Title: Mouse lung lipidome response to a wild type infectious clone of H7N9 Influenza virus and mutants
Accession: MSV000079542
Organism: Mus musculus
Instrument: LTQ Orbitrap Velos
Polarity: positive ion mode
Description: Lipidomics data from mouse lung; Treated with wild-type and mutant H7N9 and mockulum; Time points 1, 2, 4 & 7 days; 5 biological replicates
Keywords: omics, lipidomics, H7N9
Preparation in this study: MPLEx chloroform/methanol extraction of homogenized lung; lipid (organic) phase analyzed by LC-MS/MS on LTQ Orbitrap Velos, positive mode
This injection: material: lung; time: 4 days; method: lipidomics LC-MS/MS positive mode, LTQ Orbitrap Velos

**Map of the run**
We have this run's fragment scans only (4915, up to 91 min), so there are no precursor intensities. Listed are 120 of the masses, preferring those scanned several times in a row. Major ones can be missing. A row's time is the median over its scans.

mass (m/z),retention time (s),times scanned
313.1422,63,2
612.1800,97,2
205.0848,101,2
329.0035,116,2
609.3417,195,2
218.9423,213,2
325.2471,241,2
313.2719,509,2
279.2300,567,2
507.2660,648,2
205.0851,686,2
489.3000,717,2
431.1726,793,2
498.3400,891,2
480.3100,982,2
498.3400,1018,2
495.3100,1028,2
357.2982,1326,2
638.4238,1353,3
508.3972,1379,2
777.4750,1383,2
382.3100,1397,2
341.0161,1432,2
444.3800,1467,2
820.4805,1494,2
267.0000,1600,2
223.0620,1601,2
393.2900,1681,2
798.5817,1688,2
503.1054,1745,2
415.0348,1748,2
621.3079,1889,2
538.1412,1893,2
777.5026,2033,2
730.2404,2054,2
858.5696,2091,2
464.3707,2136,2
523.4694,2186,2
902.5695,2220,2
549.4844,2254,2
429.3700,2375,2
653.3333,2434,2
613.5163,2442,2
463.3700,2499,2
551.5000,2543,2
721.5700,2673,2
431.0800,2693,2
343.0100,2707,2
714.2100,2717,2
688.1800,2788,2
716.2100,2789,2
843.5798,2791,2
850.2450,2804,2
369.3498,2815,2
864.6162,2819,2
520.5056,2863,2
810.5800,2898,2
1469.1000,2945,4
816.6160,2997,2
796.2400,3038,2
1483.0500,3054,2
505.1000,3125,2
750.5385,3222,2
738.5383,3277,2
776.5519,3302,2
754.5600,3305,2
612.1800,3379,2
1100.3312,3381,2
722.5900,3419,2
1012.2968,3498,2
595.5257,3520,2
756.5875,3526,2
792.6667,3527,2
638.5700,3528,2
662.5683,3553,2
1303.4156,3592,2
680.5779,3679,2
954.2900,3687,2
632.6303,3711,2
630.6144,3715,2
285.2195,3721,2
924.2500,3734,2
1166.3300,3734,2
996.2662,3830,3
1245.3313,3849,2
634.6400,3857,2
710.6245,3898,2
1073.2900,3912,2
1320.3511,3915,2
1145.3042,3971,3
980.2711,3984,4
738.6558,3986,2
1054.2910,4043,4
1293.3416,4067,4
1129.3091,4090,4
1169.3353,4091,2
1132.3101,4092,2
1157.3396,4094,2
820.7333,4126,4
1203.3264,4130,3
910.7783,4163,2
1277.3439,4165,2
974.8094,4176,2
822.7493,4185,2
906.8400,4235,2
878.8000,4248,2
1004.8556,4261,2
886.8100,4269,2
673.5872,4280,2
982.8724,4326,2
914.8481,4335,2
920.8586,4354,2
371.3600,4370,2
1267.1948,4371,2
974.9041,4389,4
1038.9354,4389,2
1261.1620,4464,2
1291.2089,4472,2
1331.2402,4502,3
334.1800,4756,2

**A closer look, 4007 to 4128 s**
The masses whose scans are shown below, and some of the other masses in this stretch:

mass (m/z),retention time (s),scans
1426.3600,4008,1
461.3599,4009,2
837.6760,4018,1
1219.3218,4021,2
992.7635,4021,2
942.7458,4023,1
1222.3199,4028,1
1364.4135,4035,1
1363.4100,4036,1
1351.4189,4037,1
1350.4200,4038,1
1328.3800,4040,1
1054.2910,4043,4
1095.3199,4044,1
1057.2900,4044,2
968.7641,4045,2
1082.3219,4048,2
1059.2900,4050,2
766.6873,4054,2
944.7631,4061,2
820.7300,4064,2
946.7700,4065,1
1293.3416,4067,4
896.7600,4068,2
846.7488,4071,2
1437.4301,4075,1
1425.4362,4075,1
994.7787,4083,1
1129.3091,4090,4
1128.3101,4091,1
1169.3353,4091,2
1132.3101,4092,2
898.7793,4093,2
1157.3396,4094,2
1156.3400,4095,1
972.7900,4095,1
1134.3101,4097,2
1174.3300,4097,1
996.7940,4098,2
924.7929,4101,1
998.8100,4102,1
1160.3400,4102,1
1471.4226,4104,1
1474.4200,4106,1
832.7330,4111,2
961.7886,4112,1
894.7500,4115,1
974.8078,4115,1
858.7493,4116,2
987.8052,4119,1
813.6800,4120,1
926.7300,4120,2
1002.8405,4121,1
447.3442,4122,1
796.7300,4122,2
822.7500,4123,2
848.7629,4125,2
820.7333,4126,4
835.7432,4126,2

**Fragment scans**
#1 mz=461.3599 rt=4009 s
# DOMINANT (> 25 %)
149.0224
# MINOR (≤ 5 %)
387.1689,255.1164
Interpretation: C29H49O4+; most likely C29H48O4 as [M+H]+. No structure assigned. Confidence 0.91.
Structure candidates for C29H48O4 [M+H]+, most likely first: 1-O-decyl 2-O-undecyl benzene-1,2-dicarboxylate, CCCCCCCCCCCOC(=O)c1ccccc1C(=O)OCCCCCCCCCC: 0.16; 2-henicosoxycarbonylbenzoic acid, CCCCCCCCCCCCCCCCCCCCCOC(=O)c1ccccc1C(=O)O: 0.10; 2-O-heptan-2-yl 1-O-tetradecyl benzene-1,2-dicarboxylate, CCCCCCCCCCCCCCOC(=O)c1ccccc1C(=O)OC(C)CCCCC: 0.03; other: 0.71
Assigned peaks: m/z 149.0224 C8H5O3+

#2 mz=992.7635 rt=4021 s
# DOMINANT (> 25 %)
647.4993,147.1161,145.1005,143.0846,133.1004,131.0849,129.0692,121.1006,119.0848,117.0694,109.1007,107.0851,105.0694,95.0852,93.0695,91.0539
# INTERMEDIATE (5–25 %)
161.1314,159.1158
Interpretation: triacylglycerol; TG 62:14; C65H98O6; [M+NH4]+.
Assigned peaks: m/z 91.0539 C7H7+; m/z 93.0695 C7H9+; m/z 95.0852 C7H11+; m/z 105.0694 C8H9+; m/z 107.0851 C8H11+; m/z 109.1007 C8H13+; m/z 117.0694 C9H9+; m/z 119.0848 C9H11+; m/z 121.1006 C9H13+; m/z 129.0692 C10H9+; m/z 131.0849 C10H11+; m/z 133.1004 C10H13+; m/z 143.0846 C11H11+; m/z 145.1005 C11H13+; m/z 147.1161 C11H15+; m/z 159.1158 C12H15+; m/z 161.1314 C12H17+; m/z 647.4993 C43H67O4+

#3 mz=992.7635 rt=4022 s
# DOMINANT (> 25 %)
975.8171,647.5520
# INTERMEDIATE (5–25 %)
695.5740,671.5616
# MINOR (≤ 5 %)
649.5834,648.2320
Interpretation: Ion formula probably C65H102NO6+.
Assigned peaks: m/z 647.5520 C48H71+; m/z 671.5616 C46H73NO2+•; m/z 695.5740 C49H75O2+

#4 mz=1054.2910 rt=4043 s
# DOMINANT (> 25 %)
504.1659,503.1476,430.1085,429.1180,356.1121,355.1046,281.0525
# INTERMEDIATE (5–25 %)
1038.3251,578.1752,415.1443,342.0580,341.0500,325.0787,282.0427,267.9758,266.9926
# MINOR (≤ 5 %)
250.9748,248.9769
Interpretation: Reads as siloxane background ion. A better scan would help confirm this. Confidence 0.93.

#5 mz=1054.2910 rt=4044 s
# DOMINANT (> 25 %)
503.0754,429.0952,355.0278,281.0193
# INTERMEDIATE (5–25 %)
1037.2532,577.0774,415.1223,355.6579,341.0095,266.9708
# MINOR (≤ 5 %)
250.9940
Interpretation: Reads as siloxane background ion. A better scan would help confirm this. Confidence 0.93.

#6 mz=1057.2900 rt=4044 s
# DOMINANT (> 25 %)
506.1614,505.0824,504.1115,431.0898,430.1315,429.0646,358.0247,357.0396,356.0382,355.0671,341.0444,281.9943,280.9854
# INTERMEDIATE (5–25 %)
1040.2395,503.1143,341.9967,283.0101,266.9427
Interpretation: Reads as siloxane background ion. A better scan would help confirm this. Confidence 0.93.

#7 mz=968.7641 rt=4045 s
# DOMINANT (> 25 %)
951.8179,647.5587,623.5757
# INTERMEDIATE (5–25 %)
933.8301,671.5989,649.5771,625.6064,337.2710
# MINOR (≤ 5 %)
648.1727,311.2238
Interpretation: C63H102NO6+; most likely C63H98O6 as [M+NH4]+. No structure assigned. Confidence 0.84.
Assigned peaks: m/z 337.2710 C21H37O3+; m/z 623.5757 C43H75O2+; m/z 647.5587 C41H75O5+; m/z 671.5989 C47H77NO+•

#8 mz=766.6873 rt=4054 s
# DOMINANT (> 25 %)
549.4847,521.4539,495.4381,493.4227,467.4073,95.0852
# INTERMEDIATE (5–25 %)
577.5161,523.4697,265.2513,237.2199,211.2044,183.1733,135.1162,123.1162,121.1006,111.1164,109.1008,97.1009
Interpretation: [M+NH4]+ of TG 44:1, C47H88O6 (rule-based lipid annotation).
Assigned peaks: m/z 95.0852 C7H11+; m/z 97.1009 C7H13+; m/z 109.1008 C8H13+; m/z 111.1164 C8H15+; m/z 121.1006 C9H13+; m/z 123.1162 C9H15+; m/z 135.1162 C10H15+; m/z 183.1733 C12H23O+; m/z 211.2044 C14H27O+; m/z 237.2199 C16H29O+; m/z 265.2513 C18H33O+; m/z 467.4073 C29H55O4+; m/z 493.4227 C31H57O4+; m/z 495.4381 C31H59O4+; m/z 521.4539 C33H61O4+; m/z 523.4697 C33H63O4+; m/z 549.4847 C35H65O4+; m/z 577.5161 C37H69O4+

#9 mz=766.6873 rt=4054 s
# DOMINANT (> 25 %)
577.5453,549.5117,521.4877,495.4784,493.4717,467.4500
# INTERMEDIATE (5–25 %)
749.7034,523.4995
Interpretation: Ion formula probably C47H92NO6+.

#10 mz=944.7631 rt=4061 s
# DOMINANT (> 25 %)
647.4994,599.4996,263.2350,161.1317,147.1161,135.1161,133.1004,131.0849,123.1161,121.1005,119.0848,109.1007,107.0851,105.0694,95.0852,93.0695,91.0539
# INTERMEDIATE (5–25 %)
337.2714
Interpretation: [M+NH4]+ of TG 58:10, C61H98O6 (rule-based lipid annotation).
Assigned peaks: m/z 91.0539 C7H7+; m/z 93.0695 C7H9+; m/z 95.0852 C7H11+; m/z 105.0694 C8H9+; m/z 107.0851 C8H11+; m/z 109.1007 C8H13+; m/z 119.0848 C9H11+; m/z 121.1005 C9H13+; m/z 123.1161 C9H15+; m/z 131.0849 C10H11+; m/z 133.1004 C10H13+; m/z 135.1161 C10H15+; m/z 147.1161 C11H15+; m/z 161.1317 C12H17+; m/z 263.2350 C18H31O+; m/z 337.2714 C21H37O3+; m/z 599.4996 C39H67O4+; m/z 647.4994 C43H67O4+

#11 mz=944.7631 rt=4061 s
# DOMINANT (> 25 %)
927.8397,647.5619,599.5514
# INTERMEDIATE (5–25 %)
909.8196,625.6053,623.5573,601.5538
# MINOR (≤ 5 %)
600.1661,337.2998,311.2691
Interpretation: Ion formula probably C61H102NO6+. A better scan would help confirm this. Confidence 0.80.
Assigned peaks: m/z 599.5514 C44H71+; m/z 623.5573 C39H75O5+; m/z 647.5619 C44H73NO2+•

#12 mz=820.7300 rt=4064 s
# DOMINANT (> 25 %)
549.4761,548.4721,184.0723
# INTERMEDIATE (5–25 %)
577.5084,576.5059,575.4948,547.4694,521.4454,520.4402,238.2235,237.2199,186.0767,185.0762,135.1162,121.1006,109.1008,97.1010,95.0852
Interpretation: By mass alone: 135.1162 C10H15+, 121.1006 C9H13+, 109.1008 C8H13+, 97.1010 C7H13+, 95.0852 C7H11+.

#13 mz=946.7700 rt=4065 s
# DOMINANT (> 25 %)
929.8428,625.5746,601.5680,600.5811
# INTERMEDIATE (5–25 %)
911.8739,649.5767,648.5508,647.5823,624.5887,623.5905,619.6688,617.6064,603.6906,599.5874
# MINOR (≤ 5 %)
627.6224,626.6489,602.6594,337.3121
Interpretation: Ion formula probably C61H102NO6+. The selected precursor is its M+2 isotope peak. Confidence 0.52.

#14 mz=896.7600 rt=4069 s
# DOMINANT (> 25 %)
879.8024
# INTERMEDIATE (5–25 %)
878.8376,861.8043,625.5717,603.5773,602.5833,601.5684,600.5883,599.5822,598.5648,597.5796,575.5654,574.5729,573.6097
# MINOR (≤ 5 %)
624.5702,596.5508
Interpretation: Ion formula probably C57H102NO6+. A better scan would help confirm this. Much of the strong signal is not assigned to this ion.

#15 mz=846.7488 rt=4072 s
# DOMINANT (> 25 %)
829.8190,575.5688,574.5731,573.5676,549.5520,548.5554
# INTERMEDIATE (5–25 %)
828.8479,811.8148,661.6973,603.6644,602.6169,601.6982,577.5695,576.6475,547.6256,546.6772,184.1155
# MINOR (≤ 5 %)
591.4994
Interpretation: Ion formula probably C53H100NO6+. A better scan would help confirm this.

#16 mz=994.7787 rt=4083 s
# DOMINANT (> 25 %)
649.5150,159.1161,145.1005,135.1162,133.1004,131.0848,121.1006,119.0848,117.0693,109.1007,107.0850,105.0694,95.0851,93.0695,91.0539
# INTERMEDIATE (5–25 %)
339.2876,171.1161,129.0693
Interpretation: triacylglycerol; TG 62:13; C65H100O6; [M+NH4]+.
Assigned peaks: m/z 91.0539 C7H7+; m/z 93.0695 C7H9+; m/z 95.0851 C7H11+; m/z 105.0694 C8H9+; m/z 107.0850 C8H11+; m/z 109.1007 C8H13+; m/z 117.0693 C9H9+; m/z 119.0848 C9H11+; m/z 121.1006 C9H13+; m/z 129.0693 C10H9+; m/z 131.0848 C10H11+; m/z 133.1004 C10H13+; m/z 135.1162 C10H15+; m/z 145.1005 C11H13+; m/z 159.1161 C12H15+; m/z 171.1161 C13H15+; m/z 339.2876 C21H39O3+; m/z 649.5150 C43H69O4+

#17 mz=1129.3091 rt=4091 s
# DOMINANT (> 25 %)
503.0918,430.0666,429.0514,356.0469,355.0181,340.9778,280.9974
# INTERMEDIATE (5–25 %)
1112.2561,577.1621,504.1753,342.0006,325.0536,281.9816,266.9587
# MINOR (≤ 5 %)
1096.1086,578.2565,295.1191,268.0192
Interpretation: Reads as siloxane background ion. A better scan would help confirm this. Confidence 0.93.

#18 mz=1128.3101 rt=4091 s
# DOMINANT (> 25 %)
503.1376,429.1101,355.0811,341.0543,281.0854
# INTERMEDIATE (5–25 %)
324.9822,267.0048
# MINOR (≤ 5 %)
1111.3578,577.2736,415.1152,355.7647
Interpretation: Reads as siloxane background ion. A better scan would help confirm this. Confidence 0.93.

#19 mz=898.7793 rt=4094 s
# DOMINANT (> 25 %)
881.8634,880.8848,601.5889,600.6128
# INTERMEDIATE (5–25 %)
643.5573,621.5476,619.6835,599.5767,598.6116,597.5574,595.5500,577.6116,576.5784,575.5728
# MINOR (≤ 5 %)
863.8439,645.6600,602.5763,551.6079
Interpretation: Ion formula probably C57H104NO6+. Much of the strong signal is not assigned to this ion.

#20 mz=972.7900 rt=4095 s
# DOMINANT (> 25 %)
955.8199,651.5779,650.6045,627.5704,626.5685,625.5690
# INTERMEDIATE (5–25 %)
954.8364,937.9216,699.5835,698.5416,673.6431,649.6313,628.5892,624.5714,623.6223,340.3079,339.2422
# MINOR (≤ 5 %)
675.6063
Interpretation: Ion formula probably C63H106NO6+. A better scan would help confirm this. Confidence 0.68.
Assigned peaks: m/z 624.5714 C42H74NO2+; m/z 625.5690 C46H73+; m/z 626.5685 C38H76NO5+; m/z 627.5704 C42H75O3+; m/z 650.6045 C41H80NO4+; m/z 673.6431 C45H85O3+; m/z 675.6063 C47H79O2+

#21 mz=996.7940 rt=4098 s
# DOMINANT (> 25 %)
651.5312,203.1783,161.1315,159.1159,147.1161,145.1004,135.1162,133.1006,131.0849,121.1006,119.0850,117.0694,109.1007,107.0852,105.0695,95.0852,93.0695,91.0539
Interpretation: Ion formula probably C65H106NO6+.
Assigned peaks: m/z 91.0539 C7H7+; m/z 93.0695 C7H9+; m/z 95.0852 C7H11+; m/z 105.0695 C8H9+; m/z 107.0852 C8H11+; m/z 109.1007 C8H13+; m/z 117.0694 C9H9+; m/z 119.0850 C9H11+; m/z 121.1006 C9H13+; m/z 131.0849 C10H11+; m/z 133.1006 C10H13+; m/z 135.1162 C10H15+; m/z 145.1004 C11H13+; m/z 147.1161 C11H15+; m/z 159.1159 C12H15+; m/z 161.1315 C12H17+; m/z 203.1783 C15H23+; m/z 651.5312 C43H71O4+

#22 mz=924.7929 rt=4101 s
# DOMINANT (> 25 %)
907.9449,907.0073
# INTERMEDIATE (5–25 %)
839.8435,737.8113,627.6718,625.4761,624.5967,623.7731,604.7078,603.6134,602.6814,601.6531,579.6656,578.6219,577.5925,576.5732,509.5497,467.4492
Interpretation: Ion formula probably C59H106NO6+.

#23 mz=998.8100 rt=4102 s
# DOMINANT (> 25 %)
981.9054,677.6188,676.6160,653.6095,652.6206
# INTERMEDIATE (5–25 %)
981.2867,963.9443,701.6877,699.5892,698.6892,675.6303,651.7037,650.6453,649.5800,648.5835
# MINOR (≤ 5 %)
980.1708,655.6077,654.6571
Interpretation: Ion formula probably C65H108NO6+.

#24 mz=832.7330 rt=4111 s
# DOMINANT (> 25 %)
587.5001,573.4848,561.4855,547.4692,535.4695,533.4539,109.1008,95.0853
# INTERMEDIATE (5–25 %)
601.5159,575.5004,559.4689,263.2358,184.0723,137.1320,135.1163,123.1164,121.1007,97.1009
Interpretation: Level 3: TG 49:3 | C52H94O6 | [M+NH4]+.
Assigned peaks: m/z 95.0853 C7H11+; m/z 97.1009 C7H13+; m/z 109.1008 C8H13+; m/z 121.1007 C9H13+; m/z 123.1164 C9H15+; m/z 135.1163 C10H15+; m/z 137.1320 C10H17+; m/z 263.2358 C18H31O+; m/z 533.4539 C34H61O4+; m/z 535.4695 C34H63O4+; m/z 547.4692 C35H63O4+; m/z 559.4689 C36H63O4+; m/z 561.4855 C36H65O4+; m/z 573.4848 C37H65O4+; m/z 575.5004 C37H67O4+; m/z 587.5001 C38H67O4+; m/z 601.5159 C39H69O4+

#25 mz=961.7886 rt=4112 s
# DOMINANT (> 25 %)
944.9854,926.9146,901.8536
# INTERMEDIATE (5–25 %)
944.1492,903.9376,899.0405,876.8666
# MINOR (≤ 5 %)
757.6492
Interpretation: Ion formula probably C54H110N2O9P+. Much of the strong signal is not assigned to this ion.

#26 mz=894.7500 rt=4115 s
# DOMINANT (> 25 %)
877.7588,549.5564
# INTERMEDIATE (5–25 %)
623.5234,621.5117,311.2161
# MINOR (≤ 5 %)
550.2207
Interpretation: Ion formula probably C57H100NO6+.
Assigned peaks: m/z 549.5564 C37H73O2+; m/z 621.5117 C41H67NO3+•; m/z 623.5234 C38H71O6+

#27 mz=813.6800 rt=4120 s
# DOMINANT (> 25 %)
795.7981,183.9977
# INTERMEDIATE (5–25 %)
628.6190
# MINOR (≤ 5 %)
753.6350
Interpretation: Ion formula probably C47H94N2O6P+. Much of the strong signal is not assigned to this ion.

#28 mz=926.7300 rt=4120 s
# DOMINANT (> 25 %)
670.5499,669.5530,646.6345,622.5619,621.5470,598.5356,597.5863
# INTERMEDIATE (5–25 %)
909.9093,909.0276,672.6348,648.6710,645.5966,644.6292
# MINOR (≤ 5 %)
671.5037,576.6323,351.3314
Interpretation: Ion formula probably C57H101NO6P+. A better scan would help confirm this.

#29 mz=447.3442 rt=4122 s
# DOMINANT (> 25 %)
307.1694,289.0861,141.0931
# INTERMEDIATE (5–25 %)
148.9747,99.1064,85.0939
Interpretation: Ion formula probably C28H47O4+. Much of the strong signal is not assigned to this ion.

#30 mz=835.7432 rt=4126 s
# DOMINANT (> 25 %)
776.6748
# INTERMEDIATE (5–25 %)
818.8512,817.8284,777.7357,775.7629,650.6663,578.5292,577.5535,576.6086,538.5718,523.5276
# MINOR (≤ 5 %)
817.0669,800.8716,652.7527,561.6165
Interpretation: Ion formula probably C51H99N2O6+. This ion alone may not settle the call. Confidence 0.66.
Assigned peaks: m/z 577.5535 C38H73O3+; m/z 776.6748 C48H90NO6+ (loss of C3H9N)

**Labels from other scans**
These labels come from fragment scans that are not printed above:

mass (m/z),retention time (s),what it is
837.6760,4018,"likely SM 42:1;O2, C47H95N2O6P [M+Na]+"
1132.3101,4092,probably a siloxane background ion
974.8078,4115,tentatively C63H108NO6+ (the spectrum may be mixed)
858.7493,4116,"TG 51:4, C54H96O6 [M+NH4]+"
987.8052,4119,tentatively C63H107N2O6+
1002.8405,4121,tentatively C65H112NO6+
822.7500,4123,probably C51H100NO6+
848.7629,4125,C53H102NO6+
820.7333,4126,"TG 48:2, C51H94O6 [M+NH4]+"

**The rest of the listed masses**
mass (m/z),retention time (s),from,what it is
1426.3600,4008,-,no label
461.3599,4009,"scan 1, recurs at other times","probably C29H48O4 [M+H]+ (perhaps background, or a peak's tail)"
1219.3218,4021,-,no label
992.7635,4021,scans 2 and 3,"TG 62:14, C65H98O6 [M+NH4]+"
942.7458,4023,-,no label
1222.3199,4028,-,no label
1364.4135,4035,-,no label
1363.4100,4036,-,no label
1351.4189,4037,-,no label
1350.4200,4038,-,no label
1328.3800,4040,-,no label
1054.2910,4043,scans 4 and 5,probably a siloxane background ion
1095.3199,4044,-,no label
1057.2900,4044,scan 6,probably a siloxane background ion
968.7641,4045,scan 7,probably C63H98O6 [M+NH4]+
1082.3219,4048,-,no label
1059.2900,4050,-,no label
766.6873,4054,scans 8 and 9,"TG 44:1, C47H88O6 [M+NH4]+"
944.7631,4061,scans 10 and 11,"TG 58:10, C61H98O6 [M+NH4]+"
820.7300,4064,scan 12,no label
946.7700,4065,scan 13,perhaps an isotope peak of C61H102NO6+
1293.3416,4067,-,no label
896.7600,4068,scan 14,tentatively C57H102NO6+ (the spectrum may be mixed)
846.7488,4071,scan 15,tentatively C53H100NO6+
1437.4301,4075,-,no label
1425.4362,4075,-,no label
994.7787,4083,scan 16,"TG 62:13, C65H100O6 [M+NH4]+"
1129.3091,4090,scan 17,probably a siloxane background ion
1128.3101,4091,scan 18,probably a siloxane background ion
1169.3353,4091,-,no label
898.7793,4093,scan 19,tentatively C57H104NO6+ (the spectrum may be mixed)
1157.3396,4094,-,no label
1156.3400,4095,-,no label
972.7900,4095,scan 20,tentatively C63H106NO6+
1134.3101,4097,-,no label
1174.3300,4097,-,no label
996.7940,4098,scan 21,tentatively C65H106NO6+
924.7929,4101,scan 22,tentatively C59H106NO6+
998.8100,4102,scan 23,tentatively C65H108NO6+
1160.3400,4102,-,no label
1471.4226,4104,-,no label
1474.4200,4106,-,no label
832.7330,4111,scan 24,"TG 49:3, C52H94O6 [M+NH4]+"
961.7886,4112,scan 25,tentatively C54H110N2O9P+ (the spectrum may be mixed)
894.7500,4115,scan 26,tentatively C57H100NO6+
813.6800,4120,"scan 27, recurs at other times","tentatively C47H94N2O6P+ (the spectrum may be mixed) (perhaps background, or a peak's tail)"
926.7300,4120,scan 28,tentatively C57H101NO6P+
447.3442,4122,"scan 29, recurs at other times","tentatively C28H47O4+ (the spectrum may be mixed) (perhaps background, or a peak's tail)"
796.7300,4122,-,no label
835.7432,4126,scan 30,tentatively C51H99N2O6+